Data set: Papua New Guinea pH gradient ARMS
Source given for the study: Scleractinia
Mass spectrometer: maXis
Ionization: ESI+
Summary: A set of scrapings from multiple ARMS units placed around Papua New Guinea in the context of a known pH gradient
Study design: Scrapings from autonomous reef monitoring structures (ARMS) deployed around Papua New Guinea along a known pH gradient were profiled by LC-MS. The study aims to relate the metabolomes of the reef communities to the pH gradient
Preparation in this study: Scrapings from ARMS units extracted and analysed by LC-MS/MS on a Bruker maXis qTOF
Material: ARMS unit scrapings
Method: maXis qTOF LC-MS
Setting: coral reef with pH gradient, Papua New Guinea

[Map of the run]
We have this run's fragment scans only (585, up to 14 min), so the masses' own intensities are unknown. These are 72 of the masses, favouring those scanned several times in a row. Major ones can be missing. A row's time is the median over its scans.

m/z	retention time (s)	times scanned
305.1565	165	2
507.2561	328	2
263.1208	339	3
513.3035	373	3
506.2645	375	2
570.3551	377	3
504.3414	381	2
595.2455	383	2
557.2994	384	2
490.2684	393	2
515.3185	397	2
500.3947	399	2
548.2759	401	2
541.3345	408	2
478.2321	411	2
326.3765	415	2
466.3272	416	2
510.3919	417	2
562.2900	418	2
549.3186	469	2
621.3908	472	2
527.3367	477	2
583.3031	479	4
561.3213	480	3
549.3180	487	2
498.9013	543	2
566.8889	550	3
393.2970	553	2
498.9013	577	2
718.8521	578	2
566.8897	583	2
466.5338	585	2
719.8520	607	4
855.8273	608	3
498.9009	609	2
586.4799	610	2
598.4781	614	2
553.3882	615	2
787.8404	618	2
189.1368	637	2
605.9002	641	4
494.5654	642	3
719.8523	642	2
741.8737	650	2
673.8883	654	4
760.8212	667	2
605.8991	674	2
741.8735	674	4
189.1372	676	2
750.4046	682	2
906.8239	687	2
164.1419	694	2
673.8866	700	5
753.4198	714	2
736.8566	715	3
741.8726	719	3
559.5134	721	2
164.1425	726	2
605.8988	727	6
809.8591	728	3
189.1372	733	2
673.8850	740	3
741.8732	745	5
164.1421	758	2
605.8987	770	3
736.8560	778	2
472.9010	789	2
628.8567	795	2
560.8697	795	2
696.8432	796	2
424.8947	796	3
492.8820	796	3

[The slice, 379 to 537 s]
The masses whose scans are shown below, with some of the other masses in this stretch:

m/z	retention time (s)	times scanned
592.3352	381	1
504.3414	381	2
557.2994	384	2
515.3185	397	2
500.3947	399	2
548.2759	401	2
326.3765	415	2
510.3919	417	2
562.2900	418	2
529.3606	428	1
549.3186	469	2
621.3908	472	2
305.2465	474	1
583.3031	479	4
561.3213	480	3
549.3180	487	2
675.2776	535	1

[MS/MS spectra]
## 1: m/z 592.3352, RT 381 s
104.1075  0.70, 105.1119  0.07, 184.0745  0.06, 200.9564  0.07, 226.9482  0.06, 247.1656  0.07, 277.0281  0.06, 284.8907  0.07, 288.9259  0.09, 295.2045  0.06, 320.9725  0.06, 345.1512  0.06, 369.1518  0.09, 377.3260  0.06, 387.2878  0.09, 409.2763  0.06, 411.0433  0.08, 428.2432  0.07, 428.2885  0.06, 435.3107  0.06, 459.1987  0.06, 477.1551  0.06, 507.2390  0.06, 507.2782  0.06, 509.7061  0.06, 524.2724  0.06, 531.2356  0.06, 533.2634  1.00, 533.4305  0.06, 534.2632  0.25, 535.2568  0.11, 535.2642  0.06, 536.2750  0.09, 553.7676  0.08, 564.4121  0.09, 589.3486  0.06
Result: Neutral losses: C3H9N to 533.2634. Peaks explained: 533.2634 C27H43NaO7P+, 104.1075 C5H14NO+. Likely the lipid LPC 22:5 (C30H52NO7P, [M+Na]+). (p = 0.75)

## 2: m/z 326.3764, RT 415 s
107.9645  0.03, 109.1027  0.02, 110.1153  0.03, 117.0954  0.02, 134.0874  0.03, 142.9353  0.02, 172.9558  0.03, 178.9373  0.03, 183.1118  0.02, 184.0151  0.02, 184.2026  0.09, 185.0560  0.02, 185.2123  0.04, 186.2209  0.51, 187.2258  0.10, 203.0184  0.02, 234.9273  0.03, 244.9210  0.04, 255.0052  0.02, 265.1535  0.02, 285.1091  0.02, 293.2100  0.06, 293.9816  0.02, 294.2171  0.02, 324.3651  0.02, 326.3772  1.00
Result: [M]+ of C22H48N; a weak lead is Didecyl-dimethylammonium, CCCCCCCCCC[N+](C)(C)CCCCCCCCCC or something close to it. (p = 0.57)

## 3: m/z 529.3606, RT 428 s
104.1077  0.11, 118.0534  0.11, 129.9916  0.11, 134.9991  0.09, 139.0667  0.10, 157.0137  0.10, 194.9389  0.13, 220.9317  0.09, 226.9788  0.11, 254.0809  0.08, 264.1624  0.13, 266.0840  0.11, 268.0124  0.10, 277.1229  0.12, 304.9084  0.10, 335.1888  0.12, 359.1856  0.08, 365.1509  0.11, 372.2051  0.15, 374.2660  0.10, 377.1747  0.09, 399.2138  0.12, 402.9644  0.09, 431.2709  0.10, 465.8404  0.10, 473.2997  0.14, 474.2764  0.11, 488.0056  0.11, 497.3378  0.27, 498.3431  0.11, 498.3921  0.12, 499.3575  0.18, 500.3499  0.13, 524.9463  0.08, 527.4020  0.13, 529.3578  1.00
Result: Neutral losses: C4H8 to 473.2997. Best ion formula, uncertain: C27H55NaO6P+. This ion alone may not settle the call.

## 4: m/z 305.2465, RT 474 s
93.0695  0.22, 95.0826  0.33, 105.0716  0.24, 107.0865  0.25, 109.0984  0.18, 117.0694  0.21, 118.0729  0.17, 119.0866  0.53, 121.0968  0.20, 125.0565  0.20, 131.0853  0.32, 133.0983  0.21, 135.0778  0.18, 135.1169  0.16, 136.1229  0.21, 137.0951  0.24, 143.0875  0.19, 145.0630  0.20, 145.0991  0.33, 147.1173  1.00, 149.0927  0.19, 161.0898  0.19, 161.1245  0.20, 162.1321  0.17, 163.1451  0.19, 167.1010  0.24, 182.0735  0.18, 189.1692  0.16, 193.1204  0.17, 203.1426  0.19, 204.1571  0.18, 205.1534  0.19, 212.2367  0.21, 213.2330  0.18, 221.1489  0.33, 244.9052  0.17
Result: Fragments: 147.1173 C11H15+, 145.0991 C11H13+, 119.0866 C9H11+. Composition C20H33O2+; not identified further. Some main peaks are unassigned, so the spectrum may be mixed.

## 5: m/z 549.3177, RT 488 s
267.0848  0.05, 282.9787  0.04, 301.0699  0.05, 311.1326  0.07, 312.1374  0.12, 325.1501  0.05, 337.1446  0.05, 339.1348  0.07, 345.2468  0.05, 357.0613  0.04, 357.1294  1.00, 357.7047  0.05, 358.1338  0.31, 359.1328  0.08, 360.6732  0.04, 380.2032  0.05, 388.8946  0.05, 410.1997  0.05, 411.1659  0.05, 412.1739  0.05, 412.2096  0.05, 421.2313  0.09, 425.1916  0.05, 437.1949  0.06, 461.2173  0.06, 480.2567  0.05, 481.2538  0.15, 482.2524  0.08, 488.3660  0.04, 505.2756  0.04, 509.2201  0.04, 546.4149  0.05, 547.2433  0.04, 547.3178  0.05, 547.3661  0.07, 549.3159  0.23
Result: Neutral losses: C5H8 to 481.2538. [M+Na]+ of C32H46O6; a weak lead is C=C(C)C(CC=C(C)C)CC1(CC=C(C)C)C(=O)C2=C(OC(C)C(C)C2=O)C(C(CCC)CC(=O)O)=C1O or something close to it. A better scan would help confirm this. (p = 0.51).
Possible structures for C32H46O6 [M+Na]+ (probability):
- 0.21 C=C(C)C(CC=C(C)C)CC1(CC=C(C)C)C(=O)C2=C(OC(C)C(C)C2=O)C(C(CCC)CC(=O)O)=C1O
- 0.18 C=C(C)CCC1(CC2CC(C(=C)C)C2(C)C)C(=O)C2=C(OC(C)C(C)C2=O)C(C(CCC)CC(=O)O)=C1O
- 0.07 C=C(C)C1C(CC2(CC=C(C)C)C(=O)C(C(CCC)CC(=O)O)=C3OC(C)(C)CC(=O)C3=C2O)CC1(C)C
- 0.05 C=C(C)CCC(CC1(CC=C(C)C)C(=O)C(C(CCC)CC(=O)O)=C(O)C2=C1OC(C)C(C)C2=O)C(=C)C
- 0.49 not listed

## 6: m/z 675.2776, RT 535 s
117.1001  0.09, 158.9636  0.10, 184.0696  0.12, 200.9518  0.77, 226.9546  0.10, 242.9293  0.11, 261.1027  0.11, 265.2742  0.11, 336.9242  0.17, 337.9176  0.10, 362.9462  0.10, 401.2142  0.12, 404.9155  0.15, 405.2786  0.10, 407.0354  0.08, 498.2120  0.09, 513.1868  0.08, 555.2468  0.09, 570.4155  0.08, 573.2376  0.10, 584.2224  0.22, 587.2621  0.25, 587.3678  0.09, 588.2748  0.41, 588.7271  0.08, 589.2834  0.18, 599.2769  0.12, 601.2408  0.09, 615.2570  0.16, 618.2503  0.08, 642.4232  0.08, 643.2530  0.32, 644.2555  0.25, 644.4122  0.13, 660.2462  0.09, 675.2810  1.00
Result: Neutral losses: CH4O to 643.2530, C2H4O2 to 615.2570. Assigned product ions: 643.2530 C35H40NaO10+, 589.2834 C35H41O8+, 513.1868 C29H30NaO7+. Best ion formula, uncertain: C36H44NaO11+. (p = 0.56)

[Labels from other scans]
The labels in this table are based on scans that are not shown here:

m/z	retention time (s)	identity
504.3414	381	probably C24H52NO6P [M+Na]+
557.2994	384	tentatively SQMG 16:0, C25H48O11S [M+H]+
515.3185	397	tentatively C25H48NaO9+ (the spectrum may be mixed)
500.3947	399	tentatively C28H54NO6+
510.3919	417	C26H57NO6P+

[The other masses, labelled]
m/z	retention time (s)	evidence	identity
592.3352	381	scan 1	likely LPC 22:5, C30H52NO7P [M+Na]+
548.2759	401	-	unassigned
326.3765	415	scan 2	tentatively Didecyl-dimethylammonium or an isomer, C22H48N [M]+, usually a lab contaminant
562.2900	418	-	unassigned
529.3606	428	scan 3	tentatively C27H55NaO6P+
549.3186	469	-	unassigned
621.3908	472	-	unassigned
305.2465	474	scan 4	probably C20H33O2+ (the spectrum may be mixed)
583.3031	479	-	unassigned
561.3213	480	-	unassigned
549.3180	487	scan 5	tentatively C=C(C)C(CC=C(C)C)CC1(CC=C(C)C)C(=O)C2=C(OC(C)C(C)C2=O)C(C(CCC)CC(=O)O)=C1O or an isomer, C32H46O6 [M+Na]+
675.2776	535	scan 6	tentatively C36H44NaO11+